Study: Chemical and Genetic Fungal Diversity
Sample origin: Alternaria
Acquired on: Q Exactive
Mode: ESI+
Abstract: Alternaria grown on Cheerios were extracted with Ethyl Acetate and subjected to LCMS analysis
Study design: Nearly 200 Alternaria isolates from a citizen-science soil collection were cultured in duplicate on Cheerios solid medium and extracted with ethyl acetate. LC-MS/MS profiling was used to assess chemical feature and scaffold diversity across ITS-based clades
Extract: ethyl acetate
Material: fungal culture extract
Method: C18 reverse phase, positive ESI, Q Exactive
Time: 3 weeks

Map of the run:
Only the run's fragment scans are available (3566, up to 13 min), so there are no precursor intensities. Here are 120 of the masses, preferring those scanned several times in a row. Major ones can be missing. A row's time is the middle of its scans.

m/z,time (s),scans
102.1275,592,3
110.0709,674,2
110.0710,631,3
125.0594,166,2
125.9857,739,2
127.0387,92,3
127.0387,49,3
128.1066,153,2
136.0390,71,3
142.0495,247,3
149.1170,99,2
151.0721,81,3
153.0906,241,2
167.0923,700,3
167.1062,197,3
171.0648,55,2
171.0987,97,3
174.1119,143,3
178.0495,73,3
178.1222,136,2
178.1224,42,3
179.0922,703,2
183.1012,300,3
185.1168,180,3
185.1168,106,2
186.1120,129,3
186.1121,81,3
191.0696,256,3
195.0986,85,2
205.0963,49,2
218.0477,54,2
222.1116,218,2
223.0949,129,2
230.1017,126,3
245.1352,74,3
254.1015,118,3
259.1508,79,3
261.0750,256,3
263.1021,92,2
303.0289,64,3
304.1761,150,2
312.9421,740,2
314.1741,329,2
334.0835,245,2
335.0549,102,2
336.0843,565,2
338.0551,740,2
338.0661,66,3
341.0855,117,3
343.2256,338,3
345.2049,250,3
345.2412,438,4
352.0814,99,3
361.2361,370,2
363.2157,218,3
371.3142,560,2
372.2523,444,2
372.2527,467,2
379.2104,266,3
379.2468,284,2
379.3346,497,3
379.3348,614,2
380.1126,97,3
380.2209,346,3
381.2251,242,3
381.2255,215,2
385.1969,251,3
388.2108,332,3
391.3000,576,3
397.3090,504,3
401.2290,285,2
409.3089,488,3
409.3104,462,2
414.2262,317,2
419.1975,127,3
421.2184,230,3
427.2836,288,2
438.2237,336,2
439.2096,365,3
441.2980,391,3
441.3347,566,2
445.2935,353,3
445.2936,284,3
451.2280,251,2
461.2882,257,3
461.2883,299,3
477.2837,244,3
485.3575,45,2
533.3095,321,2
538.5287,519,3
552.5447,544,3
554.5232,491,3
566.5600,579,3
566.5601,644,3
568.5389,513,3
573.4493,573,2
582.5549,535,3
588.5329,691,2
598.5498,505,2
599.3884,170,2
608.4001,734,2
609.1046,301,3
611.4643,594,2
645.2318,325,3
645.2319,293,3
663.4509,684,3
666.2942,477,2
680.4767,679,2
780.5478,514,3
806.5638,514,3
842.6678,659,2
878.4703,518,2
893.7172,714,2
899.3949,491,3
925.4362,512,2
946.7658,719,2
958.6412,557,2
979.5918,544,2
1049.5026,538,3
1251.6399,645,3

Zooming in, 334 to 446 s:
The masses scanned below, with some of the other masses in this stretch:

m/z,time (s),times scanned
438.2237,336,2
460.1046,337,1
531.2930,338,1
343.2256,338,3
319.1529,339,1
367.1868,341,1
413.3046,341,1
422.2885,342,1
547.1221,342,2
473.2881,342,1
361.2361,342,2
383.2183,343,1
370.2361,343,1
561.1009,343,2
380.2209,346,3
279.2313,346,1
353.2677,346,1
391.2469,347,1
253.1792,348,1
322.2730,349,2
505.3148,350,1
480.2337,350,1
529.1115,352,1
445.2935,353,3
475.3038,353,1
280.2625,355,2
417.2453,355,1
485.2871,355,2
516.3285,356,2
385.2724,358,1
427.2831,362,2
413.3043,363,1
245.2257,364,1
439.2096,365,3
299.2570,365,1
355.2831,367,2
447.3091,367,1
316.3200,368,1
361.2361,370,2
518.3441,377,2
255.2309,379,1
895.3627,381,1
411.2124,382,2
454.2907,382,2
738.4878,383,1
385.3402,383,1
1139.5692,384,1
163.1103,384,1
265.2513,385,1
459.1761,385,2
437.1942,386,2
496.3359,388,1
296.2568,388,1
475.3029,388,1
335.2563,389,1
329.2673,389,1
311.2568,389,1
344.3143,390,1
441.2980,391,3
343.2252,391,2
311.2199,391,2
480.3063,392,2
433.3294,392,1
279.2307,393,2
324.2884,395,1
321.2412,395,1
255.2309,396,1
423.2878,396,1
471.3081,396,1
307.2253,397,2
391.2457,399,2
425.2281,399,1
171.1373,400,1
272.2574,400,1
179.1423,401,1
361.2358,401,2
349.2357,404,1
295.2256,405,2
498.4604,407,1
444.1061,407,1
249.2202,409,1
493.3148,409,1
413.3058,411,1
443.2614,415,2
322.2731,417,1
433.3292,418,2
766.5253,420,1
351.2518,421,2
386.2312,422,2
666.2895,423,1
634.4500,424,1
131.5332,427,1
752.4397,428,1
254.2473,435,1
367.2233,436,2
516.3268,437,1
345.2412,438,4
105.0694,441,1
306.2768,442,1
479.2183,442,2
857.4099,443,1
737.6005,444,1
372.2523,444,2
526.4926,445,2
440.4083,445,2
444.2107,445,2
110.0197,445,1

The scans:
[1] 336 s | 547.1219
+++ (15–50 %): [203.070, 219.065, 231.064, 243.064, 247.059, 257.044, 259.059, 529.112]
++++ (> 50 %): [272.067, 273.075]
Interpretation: C29H23O11+; most likely C29H22O11 as [M+H]+. No structure assigned.
Assigned peaks:
  203.070 = C12H11O3+
  219.065 = C12H11O4+
  231.064 = C13H11O4+
  243.064 = C14H11O4+
  247.059 = C13H11O5+
  257.044 = C14H9O5+
  259.059 = C14H11O5+
  272.067 = C15H12O5+•
  273.075 = C15H13O5+
  529.112 = C29H21O10+ (H2O lost)

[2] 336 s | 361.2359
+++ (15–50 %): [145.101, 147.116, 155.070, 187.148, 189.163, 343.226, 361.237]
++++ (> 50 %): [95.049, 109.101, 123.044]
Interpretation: Composition C22H33O4+; not identified further.
Assigned peaks:
  95.049 = C6H7O+
  109.101 = C8H13+
  123.044 = C7H7O2+
  145.101 = C11H13+
  147.116 = C11H15+
  155.070 = C8H11O3+
  187.148 = C14H19+ (C8H14O4 lost)
  189.163 = C14H21+ (C8H12O4 lost)
  343.226 = C22H31O3+ (H2O lost)
  361.237 = C22H33O4+ precursor

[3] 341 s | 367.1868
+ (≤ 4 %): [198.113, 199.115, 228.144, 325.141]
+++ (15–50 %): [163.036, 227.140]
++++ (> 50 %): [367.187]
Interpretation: C21H28NaO4+; most likely C21H28O4 as [M+Na]+. No structure assigned.
Assigned peaks:
  163.036 = C7H8NaO3+
  227.140 = C14H20NaO+ (C7H8O3 lost)
  325.141 = C18H22NaO4+ (C3H6 lost)
  367.187 = C21H28NaO4+ precursor
Candidates for C21H28O4 [M+Na]+, with the chance of each:
  0.16 CC1CC(=O)C2=C(O1)OC1(C)CCC3C(C)(C)C=CC(=O)C3(C)C1C2
  0.09 CC1CC2=C(CC3C(C)(CCC4C(C)(C)C=CC(=O)C43C)O2)C(=O)O1
  0.05 CC(C=O)=CCCC(C)C1=CCC2(C)OC3=C(CC12)C(=O)CCC3O
  0.70 none of these

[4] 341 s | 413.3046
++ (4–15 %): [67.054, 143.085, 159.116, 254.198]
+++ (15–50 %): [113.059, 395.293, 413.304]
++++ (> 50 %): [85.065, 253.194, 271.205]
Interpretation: Composition C27H41O3+; not identified further. Class: Steroids and steroid derivatives.
Assigned peaks:
  67.054 = C5H7+
  85.065 = C5H9O+
  113.059 = C6H9O2+
  143.085 = C11H11+
  159.116 = C12H15+
  253.194 = C19H25+ (C8H16O3 lost)
  271.205 = C19H27O+ (C8H14O2 lost)
  395.293 = C27H39O2+ (H2O lost)
  413.304 = C27H41O3+ precursor

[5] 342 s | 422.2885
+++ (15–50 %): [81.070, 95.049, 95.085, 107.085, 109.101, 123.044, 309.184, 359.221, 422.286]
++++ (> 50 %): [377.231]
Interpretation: C24H40NO5+; most likely C24H36O5 as [M+NH4]+. No structure assigned.
Assigned peaks:
  81.070 = C6H9+
  95.049 = C6H7O+
  95.085 = C7H11+
  107.085 = C8H11+
  109.101 = C8H13+
  123.044 = C7H7O2+
  309.184 = C21H25O2+
  359.221 = C22H31O4+
  377.231 = C22H33O5+ (C2H7N lost)
  422.286 = C24H40NO5+ precursor

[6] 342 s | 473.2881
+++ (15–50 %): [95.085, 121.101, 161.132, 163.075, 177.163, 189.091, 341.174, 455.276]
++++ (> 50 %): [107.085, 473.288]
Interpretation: Composition C28H41O6+; not identified further.
Assigned peaks:
  95.085 = C7H11+
  107.085 = C8H11+
  161.132 = C12H17+
  163.075 = C10H11O2+
  177.163 = C13H21+
  189.091 = C12H13O2+
  341.174 = C21H25O4+ (C7H16O2 lost)
  455.276 = C28H39O5+ (H2O lost)
  473.288 = C28H41O6+ precursor

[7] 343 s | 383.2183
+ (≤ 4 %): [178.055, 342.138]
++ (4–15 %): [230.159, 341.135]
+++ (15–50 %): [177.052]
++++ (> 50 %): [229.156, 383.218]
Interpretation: C22H32NaO4+; most likely C22H32O4 as [M+Na]+. No structure assigned. Class: Prenol lipids.
Assigned peaks:
  177.052 = C8H10NaO3+
  229.156 = C14H22NaO+ (C8H10O3 lost)
  383.218 = C22H32NaO4+ precursor

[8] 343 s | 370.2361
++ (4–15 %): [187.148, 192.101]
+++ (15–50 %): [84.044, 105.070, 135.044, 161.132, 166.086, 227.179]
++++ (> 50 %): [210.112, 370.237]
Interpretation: Composition C23H32NO3+; not identified further.
Assigned peaks:
  84.044 = C4H6NO+
  105.070 = C8H9+
  135.044 = C8H7O2+
  161.132 = C12H17+
  166.086 = C9H12NO2+
  187.148 = C14H19+ (C9H13NO3 lost)
  192.101 = C11H14NO2+ (C12H18O lost)
  210.112 = C11H16NO3+ (C12H16 lost)
  227.179 = C17H23+ (C6H9NO3 lost)
  370.237 = C23H32NO3+ precursor

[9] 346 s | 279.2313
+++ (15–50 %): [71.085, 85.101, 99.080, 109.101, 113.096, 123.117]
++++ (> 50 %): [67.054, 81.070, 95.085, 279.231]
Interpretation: Composition C18H31O2+; not identified further.
Assigned peaks:
  67.054 = C5H7+
  71.085 = C5H11+
  81.070 = C6H9+ (C12H22O2 lost)
  85.101 = C6H13+ (C12H18O2 lost)
  95.085 = C7H11+ (C11H20O2 lost)
  99.080 = C6H11O+ (C12H20O lost)
  109.101 = C8H13+ (C10H18O2 lost)
  113.096 = C7H13O+ (C11H18O lost)
  123.117 = C9H15+ (C9H16O2 lost)
  279.231 = C18H31O2+ precursor

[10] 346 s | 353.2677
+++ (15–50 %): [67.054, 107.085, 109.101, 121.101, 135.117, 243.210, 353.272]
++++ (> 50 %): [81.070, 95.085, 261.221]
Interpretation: Composition C21H37O4+; not identified further. Class: Fatty Acyls.
Assigned peaks:
  67.054 = C5H7+
  81.070 = C6H9+
  95.085 = C7H11+
  107.085 = C8H11+
  109.101 = C8H13+
  135.117 = C10H15+
  243.210 = C18H27+
  261.221 = C18H29O+ (C3H8O3 lost)
  353.272 = C21H37O4+ precursor

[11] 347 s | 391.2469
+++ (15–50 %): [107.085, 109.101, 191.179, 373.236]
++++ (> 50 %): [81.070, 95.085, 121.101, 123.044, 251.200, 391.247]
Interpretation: Composition C23H35O5+; not identified further. Class: Prenol lipids.
Assigned peaks:
  81.070 = C6H9+
  95.085 = C7H11+
  107.085 = C8H11+
  109.101 = C8H13+
  123.044 = C7H7O2+
  191.179 = C14H23+
  251.200 = C16H27O2+ (C7H8O3 lost)
  373.236 = C23H33O4+ (H2O lost)
  391.247 = C23H35O5+ precursor

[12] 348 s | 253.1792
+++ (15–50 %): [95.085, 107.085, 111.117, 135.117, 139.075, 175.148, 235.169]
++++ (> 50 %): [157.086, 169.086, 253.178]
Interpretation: C15H25O3+; most likely C15H24O3 as [M+H]+. No structure assigned.
Assigned peaks:
  95.085 = C7H11+ (C8H14O3 lost)
  107.085 = C8H11+ (C7H14O3 lost)
  111.117 = C8H15+ (C7H10O3 lost)
  135.117 = C10H15+ (C5H10O3 lost)
  139.075 = C8H11O2+ (C7H14O lost)
  157.086 = C8H13O3+ (C7H12 lost)
  169.086 = C9H13O3+ (C6H12 lost)
  175.148 = C13H19+ (C2H6O3 lost)
  235.169 = C15H23O2+ (H2O lost)
  253.178 = C15H25O3+ precursor

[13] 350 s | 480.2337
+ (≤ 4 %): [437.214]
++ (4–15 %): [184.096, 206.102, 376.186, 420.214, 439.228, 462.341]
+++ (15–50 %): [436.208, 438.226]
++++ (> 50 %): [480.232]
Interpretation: C26H35NNaO6+; most likely C26H35NO6 as [M+Na]+. No structure assigned.
Assigned peaks:
  184.096 = C9H14NO3+
  206.102 = C8H16NO5+
  376.186 = C22H27NNaO3+ (C4H8O3 lost)
  420.214 = C24H31NNaO4+ (C2H4O2 lost)
  436.208 = C24H31NNaO5+ (C2H4O lost)
  480.232 = C26H35NNaO6+ precursor

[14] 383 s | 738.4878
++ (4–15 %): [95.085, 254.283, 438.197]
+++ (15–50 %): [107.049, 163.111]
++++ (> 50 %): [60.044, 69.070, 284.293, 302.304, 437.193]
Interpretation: Fragments with one fitting formula: 163.111 C11H15O+, 107.049 C7H7O+, 95.085 C7H11+, 69.070 C5H9+, 60.044 C2H6NO+. Candidate ion formulas, none certain: C37H73NO11P+, score 0.17.

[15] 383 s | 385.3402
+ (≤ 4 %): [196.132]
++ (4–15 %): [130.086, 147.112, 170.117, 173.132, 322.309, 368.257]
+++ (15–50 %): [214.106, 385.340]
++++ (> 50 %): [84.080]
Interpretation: Likely Ornithine-C17:0, CCCCCCCCCCCCCCCCC(=O)NC(CCCN)C(=O)O or a close isomer (C22H44N2O3, [M+H]+).
Assigned peaks:
  84.080 = C5H10N+
  130.086 = C6H12NO2+
  147.112 = C6H15N2O2+
  170.117 = C9H16NO2+
  173.132 = C13H17+
  322.309 = C21H40NO+ (CH5NO2 lost)
  385.340 = C22H45N2O3+ precursor

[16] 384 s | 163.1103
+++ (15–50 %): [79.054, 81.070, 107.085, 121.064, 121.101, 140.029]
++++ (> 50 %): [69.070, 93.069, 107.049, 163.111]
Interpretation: Losses from the precursor: C3H6 to 121.064, C4H8 to 107.049. Fragments with one fitting formula: 121.064 C8H9O+, 107.085 C8H11+, 107.049 C7H7O+, 93.069 C7H9+, 81.070 C6H9+, 79.054 C6H7+, 69.070 C5H9+.

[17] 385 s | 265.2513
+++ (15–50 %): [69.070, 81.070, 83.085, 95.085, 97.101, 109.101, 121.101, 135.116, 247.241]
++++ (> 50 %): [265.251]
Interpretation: Composition C18H33O+; not identified further. Class: Fatty Acyls.
Assigned peaks:
  69.070 = C5H9+ (C13H24O lost)
  81.070 = C6H9+ (C12H24O lost)
  83.085 = C6H11+ (C12H22O lost)
  95.085 = C7H11+ (C11H22O lost)
  97.101 = C7H13+ (C11H20O lost)
  109.101 = C8H13+ (C10H20O lost)
  135.116 = C10H15+ (C8H18O lost)
  247.241 = C18H31+ (H2O lost)
  265.251 = C18H33O+ precursor

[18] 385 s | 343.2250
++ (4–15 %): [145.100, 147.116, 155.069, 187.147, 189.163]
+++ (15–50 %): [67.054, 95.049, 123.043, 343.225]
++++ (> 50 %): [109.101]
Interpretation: Composition C22H31O3+; not identified further. Class: Prenol lipids.
Assigned peaks:
  67.054 = C5H7+
  95.049 = C6H7O+
  109.101 = C8H13+
  123.043 = C7H7O2+
  145.100 = C11H13+ (C11H18O3 lost)
  147.116 = C11H15+ (C11H16O3 lost)
  155.069 = C8H11O3+ (C14H20 lost)
  187.147 = C14H19+ (C8H12O3 lost)
  189.163 = C14H21+ (C8H10O3 lost)
  343.225 = C22H31O3+ precursor

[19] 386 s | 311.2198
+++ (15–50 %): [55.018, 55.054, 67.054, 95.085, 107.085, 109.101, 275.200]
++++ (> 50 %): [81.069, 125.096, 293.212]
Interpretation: Composition C18H31O4+; not identified further.
Assigned peaks:
  55.018 = C3H3O+
  55.054 = C4H7+
  67.054 = C5H7+
  81.069 = C6H9+
  95.085 = C7H11+
  107.085 = C8H11+
  109.101 = C8H13+
  125.096 = C8H13O+ (C10H18O3 lost)
  275.200 = C18H27O2+ (2 H2O lost)

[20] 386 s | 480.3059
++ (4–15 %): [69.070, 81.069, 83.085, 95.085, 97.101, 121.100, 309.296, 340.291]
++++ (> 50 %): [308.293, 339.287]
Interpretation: LPE 18:1, C23H46NO7P, [M+H]+; lysophosphatidylethanolamine by its class-specific fragments.
Assigned peaks:
  69.070 = C5H9+
  81.069 = C6H9+
  83.085 = C6H11+
  95.085 = C7H11+
  97.101 = C7H13+
  308.293 = C20H38NO+ (C3H9O6P lost)
  339.287 = C21H39O3+ (C2H8NO4P lost)

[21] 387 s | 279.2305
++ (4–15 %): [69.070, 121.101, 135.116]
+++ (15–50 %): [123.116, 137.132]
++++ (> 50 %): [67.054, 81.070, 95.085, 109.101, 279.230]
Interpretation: Composition C18H31O2+; not identified further.
Assigned peaks:
  67.054 = C5H7+
  69.070 = C5H9+
  81.070 = C6H9+ (C12H22O2 lost)
  95.085 = C7H11+ (C11H20O2 lost)
  109.101 = C8H13+ (C10H18O2 lost)
  123.116 = C9H15+ (C9H16O2 lost)
  135.116 = C10H15+ (C8H16O2 lost)
  137.132 = C10H17+ (C8H14O2 lost)
  279.230 = C18H31O2+ precursor

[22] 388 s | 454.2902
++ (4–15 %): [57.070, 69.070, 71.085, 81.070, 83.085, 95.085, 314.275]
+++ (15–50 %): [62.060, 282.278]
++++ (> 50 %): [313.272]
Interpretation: LPE 16:0, C21H44NO7P, [M+H]+; lysophosphatidylethanolamine by its class-specific fragments.
Assigned peaks:
  57.070 = C4H9+
  62.060 = C2H8NO+
  69.070 = C5H9+
  71.085 = C5H11+
  81.070 = C6H9+
  83.085 = C6H11+
  95.085 = C7H11+
  282.278 = C18H36NO+ (C3H9O6P lost)
  313.272 = C19H37O3+ (C2H8NO4P lost)

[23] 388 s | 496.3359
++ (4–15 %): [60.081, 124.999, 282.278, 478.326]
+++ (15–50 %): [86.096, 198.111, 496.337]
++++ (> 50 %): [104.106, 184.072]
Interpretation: Level 3: LPC 16:0 | C24H50NO7P | [M+H]+. The spectrum gives chain length, not branching or attachment site.
Assigned peaks:
  60.081 = C3H10N+
  86.096 = C5H12N+
  104.106 = C5H14NO+
  124.999 = C2H6O4P+
  184.072 = C5H15NO4P+
  198.111 = C10H16NO3+
  282.278 = C18H36NO+
  478.326 = C24H49NO6P+ (H2O lost)
  496.337 = C24H51NO7P+ precursor

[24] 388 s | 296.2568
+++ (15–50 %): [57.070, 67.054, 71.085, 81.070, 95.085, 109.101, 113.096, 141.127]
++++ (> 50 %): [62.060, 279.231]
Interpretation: Fragments are those of a N-acylethanolamine. Mass fits NAE 16:2, C18H33NO2, as [M+H]+.
Assigned peaks:
  57.070 = C4H9+
  62.060 = C2H8NO+
  67.054 = C5H7+
  71.085 = C5H11+
  81.070 = C6H9+
  95.085 = C7H11+
  109.101 = C8H13+ (C10H21NO2 lost)
  113.096 = C7H13O+ (C11H21NO lost)
  141.127 = C9H17O+ (C9H17NO lost)
  279.231 = C18H31O2+ (NH3 lost)

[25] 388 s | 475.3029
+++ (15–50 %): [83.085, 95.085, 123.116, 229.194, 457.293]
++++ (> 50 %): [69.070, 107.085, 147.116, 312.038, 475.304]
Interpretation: Composition C28H43O6+; not identified further.
Assigned peaks:
  69.070 = C5H9+
  83.085 = C6H11+
  95.085 = C7H11+
  107.085 = C8H11+
  123.116 = C9H15+
  147.116 = C11H15+
  229.194 = C17H25+
  457.293 = C28H41O5+ (H2O lost)
  475.304 = C28H43O6+ precursor

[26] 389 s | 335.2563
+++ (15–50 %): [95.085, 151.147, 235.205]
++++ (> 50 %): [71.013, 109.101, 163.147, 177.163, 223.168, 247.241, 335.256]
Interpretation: Composition C21H35O3+; not identified further.
Assigned peaks:
  71.013 = C3H3O2+
  95.085 = C7H11+
  109.101 = C8H13+
  151.147 = C11H19+ (C10H16O3 lost)
  163.147 = C12H19+ (C9H16O3 lost)
  177.163 = C13H21+ (C8H14O3 lost)
  223.168 = C14H23O2+ (C7H12O lost)
  235.205 = C16H27O+ (C5H8O2 lost)
  247.241 = C18H31+ (C3H4O3 lost)
  335.256 = C21H35O3+ precursor

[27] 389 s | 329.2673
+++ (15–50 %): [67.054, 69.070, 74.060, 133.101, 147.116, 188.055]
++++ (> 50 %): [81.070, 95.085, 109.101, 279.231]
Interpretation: Tentatively the lipid FA 19:1;O2 (C19H36O4, [M+H]+).
Assigned peaks:
  67.054 = C5H7+
  69.070 = C5H9+
  81.070 = C6H9+
  95.085 = C7H11+
  109.101 = C8H13+
  133.101 = C10H13+
  147.116 = C11H15+
  279.231 = C18H31O2+

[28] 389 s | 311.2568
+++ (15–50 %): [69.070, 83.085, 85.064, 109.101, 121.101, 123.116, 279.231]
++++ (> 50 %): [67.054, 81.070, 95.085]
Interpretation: Elutes with scan 27, and together they fit one molecule, C19H36O4, as [M+H]+ there and [M+H-H2O]+ here. So this ion is probably C19H35O3+.
Assigned peaks:
  67.054 = C5H7+
  69.070 = C5H9+
  81.070 = C6H9+
  83.085 = C6H11+
  85.064 = C5H9O+
  95.085 = C7H11+
  109.101 = C8H13+
  123.116 = C9H15+ (C10H20O3 lost)
  279.231 = C18H31O2+ (CH4O lost)

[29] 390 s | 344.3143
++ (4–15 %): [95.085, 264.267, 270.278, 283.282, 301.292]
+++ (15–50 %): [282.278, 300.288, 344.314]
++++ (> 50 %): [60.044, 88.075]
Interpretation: C20H42NO3+; most likely C20H41NO3 as [M+H]+. No structure assigned.
Assigned peaks:
  60.044 = C2H6NO+
  88.075 = C4H10NO+
  95.085 = C7H11+
  264.267 = C18H34N+
  270.278 = C17H36NO+ (C3H6O2 lost)
  282.278 = C18H36NO+ (C2H6O2 lost)
  300.288 = C18H38NO2+ (C2H4O lost)
  344.314 = C20H42NO3+ precursor
Candidates for C20H41NO3 [M+H]+, with the chance of each:
  0.39 4-(hydroxymethyl)-2-methyl-6-tetradecyl-1,3-oxazinan-5-ol, CCCCCCCCCCCCCCC1OC(C)NC(CO)C1O
  0.61 none of these

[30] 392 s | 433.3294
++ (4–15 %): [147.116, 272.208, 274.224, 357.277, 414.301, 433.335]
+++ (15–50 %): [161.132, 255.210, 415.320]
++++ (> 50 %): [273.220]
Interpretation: Composition C27H45O4+; not identified further.
Assigned peaks:
  147.116 = C11H15+
  161.132 = C12H17+
  255.210 = C19H27+ (C8H18O4 lost)
  273.220 = C19H29O+ (C8H16O3 lost)
  357.277 = C24H37O2+ (C3H8O2 lost)
  415.320 = C27H43O3+ (H2O lost)
  433.335 = C27H45O4+ precursor

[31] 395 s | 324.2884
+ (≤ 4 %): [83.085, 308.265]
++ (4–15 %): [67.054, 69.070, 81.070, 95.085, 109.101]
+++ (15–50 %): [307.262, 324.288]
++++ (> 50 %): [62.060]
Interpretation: Lipid NAE 18:2 (C20H37NO2, [M+H]+); chains and positions are not fixed.
Assigned peaks:
  62.060 = C2H8NO+
  67.054 = C5H7+
  69.070 = C5H9+
  81.070 = C6H9+
  95.085 = C7H11+
  109.101 = C8H13+
  307.262 = C20H35O2+ (NH3 lost)
  324.288 = C20H38NO2+ precursor

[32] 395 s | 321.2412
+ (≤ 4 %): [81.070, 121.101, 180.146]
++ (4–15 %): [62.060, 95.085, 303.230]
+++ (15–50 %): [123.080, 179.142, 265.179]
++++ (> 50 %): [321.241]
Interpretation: Composition C20H33O3+; not identified further.
Assigned peaks:
  81.070 = C6H9+
  95.085 = C7H11+
  123.080 = C8H11O+ (C12H22O2 lost)
  179.142 = C12H19O+ (C8H14O2 lost)
  265.179 = C16H25O3+ (C4H8 lost)
  303.230 = C20H31O2+ (H2O lost)
  321.241 = C20H33O3+ precursor

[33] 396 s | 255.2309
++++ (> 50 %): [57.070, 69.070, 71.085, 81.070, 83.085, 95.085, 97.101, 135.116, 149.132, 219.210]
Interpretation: Composition C16H31O2+; not identified further. Class: Fatty Acyls.
Assigned peaks:
  57.070 = C4H9+ (C12H22O2 lost)
  69.070 = C5H9+ (C11H22O2 lost)
  71.085 = C5H11+ (C11H20O2 lost)
  81.070 = C6H9+ (C10H22O2 lost)
  83.085 = C6H11+ (C10H20O2 lost)
  95.085 = C7H11+ (C9H20O2 lost)
  97.101 = C7H13+ (C9H18O2 lost)
  135.116 = C10H15+
  219.210 = C16H27+ (2 H2O lost)

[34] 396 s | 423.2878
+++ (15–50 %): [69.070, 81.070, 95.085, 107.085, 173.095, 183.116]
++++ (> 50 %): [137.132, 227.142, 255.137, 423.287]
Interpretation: Composition C28H39O3+; not identified further.
Assigned peaks:
  69.070 = C5H9+
  81.070 = C6H9+
  95.085 = C7H11+
  107.085 = C8H11+
  137.132 = C10H17+
  173.095 = C12H13O+
  183.116 = C14H15+
  227.142 = C16H19O+ (C12H20O2 lost)
  255.137 = C17H19O2+ (C11H20O lost)
  423.287 = C28H39O3+ precursor

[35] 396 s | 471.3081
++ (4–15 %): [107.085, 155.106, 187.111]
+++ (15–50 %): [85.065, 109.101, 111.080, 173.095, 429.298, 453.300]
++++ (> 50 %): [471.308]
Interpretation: Composition C29H43O5+; not identified further.
Assigned peaks:
  85.065 = C5H9O+
  107.085 = C8H11+
  109.101 = C8H13+
  111.080 = C7H11O+
  155.106 = C9H15O2+
  173.095 = C12H13O+
  187.111 = C13H15O+
  429.298 = C27H41O4+ (C2H2O lost)
  453.300 = C29H41O4+ (H2O lost)
  471.308 = C29H43O5+ precursor

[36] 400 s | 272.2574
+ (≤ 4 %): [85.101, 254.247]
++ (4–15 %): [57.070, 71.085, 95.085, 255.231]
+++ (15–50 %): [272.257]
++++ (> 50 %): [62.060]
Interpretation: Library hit: Myristoyl Ethanolamide; C16H33NO2; [M+H]+; CCCCCCCCCCCCCC(=O)NCCO. Branching and double-bond position are not determined by this spectrum.
Assigned peaks:
  57.070 = C4H9+
  62.060 = C2H8NO+
  71.085 = C5H11+
  85.101 = C6H13+ (C10H21NO2 lost)
  95.085 = C7H11+
  254.247 = C16H32NO+ (H2O lost)
  272.257 = C16H34NO2+ precursor

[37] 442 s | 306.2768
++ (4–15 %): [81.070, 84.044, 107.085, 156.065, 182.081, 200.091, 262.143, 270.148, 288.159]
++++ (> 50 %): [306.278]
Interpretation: Ion formula probably C20H36NO+.

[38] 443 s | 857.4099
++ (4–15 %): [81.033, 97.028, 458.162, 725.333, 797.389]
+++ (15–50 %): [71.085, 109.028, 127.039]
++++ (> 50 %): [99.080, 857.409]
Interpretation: Ion formula probably C40H66NaO18+. This ion alone may not settle the call.
Assigned peaks:
  71.085 = C5H11+
  81.033 = C5H5O+
  97.028 = C5H5O2+
  99.080 = C6H11O+
  109.028 = C6H5O2+
  127.039 = C6H7O3+
  725.333 = C34H54NaO15+ (C6H12O3 lost)
  797.389 = C38H62NaO16+ (C2H4O2 lost)
  857.409 = C40H66NaO18+ precursor

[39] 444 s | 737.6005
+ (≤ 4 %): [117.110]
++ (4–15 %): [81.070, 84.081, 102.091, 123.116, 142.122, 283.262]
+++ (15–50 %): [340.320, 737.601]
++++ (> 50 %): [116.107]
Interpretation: Candidate ion formulas, none certain: C43H81N2O7+, score 0.73. Under C43H81N2O7+: fragment formulas: 340.320 C21H42NO2+, 283.262 C18H35O2+, 142.122 C8H16NO+, 123.116 C9H15+, 116.107 C6H14NO+, 102.091 C5H12NO+, 84.081 C5H10N+, 81.070 C6H9+.

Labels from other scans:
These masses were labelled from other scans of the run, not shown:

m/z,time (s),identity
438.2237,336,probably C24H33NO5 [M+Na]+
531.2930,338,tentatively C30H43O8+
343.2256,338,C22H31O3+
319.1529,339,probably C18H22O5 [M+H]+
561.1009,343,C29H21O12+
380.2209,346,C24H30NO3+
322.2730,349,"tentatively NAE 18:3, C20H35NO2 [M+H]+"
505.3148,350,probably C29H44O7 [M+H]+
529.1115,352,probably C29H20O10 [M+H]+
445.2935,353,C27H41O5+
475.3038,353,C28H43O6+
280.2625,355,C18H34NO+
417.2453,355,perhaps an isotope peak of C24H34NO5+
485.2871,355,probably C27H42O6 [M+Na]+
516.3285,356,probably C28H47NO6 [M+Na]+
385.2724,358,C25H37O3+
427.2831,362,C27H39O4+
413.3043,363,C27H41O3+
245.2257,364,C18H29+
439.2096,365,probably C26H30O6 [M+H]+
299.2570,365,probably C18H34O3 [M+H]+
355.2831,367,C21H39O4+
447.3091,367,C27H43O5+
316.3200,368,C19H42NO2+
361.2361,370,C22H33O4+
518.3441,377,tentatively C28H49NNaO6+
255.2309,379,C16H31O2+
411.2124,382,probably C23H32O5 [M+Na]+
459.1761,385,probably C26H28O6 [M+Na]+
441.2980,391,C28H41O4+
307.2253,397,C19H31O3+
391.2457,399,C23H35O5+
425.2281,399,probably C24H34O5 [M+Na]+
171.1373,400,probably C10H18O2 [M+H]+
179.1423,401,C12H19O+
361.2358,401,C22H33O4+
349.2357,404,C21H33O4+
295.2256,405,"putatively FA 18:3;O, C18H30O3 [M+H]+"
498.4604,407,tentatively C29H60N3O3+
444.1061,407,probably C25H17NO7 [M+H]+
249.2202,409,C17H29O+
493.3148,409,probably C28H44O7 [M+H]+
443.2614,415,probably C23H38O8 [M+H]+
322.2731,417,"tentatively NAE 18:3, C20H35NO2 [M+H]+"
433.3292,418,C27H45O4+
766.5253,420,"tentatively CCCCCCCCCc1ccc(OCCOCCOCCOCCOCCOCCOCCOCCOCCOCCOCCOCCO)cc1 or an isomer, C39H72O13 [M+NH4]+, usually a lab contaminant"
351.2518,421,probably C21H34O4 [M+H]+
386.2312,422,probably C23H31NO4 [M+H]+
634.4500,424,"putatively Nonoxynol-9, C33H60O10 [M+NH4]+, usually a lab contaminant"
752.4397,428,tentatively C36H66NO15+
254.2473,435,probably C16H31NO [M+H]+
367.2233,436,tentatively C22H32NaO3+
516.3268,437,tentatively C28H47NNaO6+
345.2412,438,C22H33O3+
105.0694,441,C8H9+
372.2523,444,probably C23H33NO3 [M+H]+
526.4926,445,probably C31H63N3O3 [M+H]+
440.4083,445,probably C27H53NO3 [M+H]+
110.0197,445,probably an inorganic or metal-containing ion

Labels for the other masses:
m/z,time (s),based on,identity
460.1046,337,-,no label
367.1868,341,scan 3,probably C21H28O4 [M+Na]+
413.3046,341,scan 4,C27H41O3+
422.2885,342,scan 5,probably C24H36O5 [M+NH4]+
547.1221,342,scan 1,probably C29H22O11 [M+H]+
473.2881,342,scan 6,C28H41O6+
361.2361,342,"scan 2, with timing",probably [M+H]+ of the molecule that gives 383.2183 (C22H32O4)
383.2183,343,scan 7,probably C22H32O4 [M+Na]+
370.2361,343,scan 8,C23H32NO3+
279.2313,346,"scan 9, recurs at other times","C18H31O2+ (perhaps background, or a peak's tail)"
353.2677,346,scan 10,C21H37O4+
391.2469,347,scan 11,C23H35O5+
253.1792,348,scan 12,probably C15H24O3 [M+H]+
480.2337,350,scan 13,probably C26H35NO6 [M+Na]+
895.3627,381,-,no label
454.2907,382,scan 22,"LPE 16:0, C21H44NO7P [M+H]+"
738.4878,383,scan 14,no label
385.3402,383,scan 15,"likely Ornithine-C17:0 or an isomer, C22H44N2O3 [M+H]+"
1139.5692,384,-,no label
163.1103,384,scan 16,no label
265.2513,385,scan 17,C18H33O+
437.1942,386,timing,probably [M+H]+ of the molecule that gives 459.1761 (C26H28O6)
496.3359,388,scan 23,"LPC 16:0, C24H50NO7P [M+H]+"
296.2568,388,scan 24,"NAE 16:2, C18H33NO2 [M+H]+"
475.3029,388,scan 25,C28H43O6+
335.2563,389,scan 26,C21H35O3+
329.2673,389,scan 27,"tentatively FA 19:1;O2, C19H36O4 [M+H]+"
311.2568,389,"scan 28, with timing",probably [M+H-H2O]+ of the molecule that gives 329.2673 (tentatively FA 19:1;O2)
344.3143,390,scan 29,probably C20H41NO3 [M+H]+
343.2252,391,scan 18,C22H31O3+
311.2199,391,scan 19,C18H31O4+
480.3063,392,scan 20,"LPE 18:1, C23H46NO7P [M+H]+"
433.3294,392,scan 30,C27H45O4+
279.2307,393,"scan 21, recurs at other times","C18H31O2+ (perhaps background, or a peak's tail)"
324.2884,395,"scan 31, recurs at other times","NAE 18:2, C20H37NO2 [M+H]+ (perhaps background, or a peak's tail)"
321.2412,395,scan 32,C20H33O3+
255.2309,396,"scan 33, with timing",probably [M+H-NH3]+ of the molecule that gives 272.2574 (putatively Myristoyl Ethanolamide or an isomer)
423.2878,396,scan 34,C28H39O3+
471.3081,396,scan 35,C29H43O5+
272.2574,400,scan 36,"putatively Myristoyl Ethanolamide or an isomer, C16H33NO2 [M+H]+"
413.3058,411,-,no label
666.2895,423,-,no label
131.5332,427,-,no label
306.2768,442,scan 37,tentatively C20H36NO+
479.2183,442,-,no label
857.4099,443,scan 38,tentatively C40H66NaO18+
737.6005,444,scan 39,no label
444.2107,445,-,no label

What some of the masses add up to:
- At 343 s, 2 masses probably come from one molecule, C22H32O4: 383.2183 [M+Na]+ and 361.2361 [M+H]+.
- At 385 s, 2 masses probably come from one molecule, C26H28O6: 459.1761 [M+Na]+ and 437.1942 [M+H]+.
- At 389 s, 2 masses probably come from one molecule, tentatively FA 19:1;O2 (C19H36O4): 329.2673 [M+H]+ and 311.2568 [M+H-H2O]+.
- At 400 s, 2 masses probably come from one molecule, putatively Myristoyl Ethanolamide or an isomer (C16H33NO2): 272.2574 [M+H]+ and 255.2309 [M+H-NH3]+.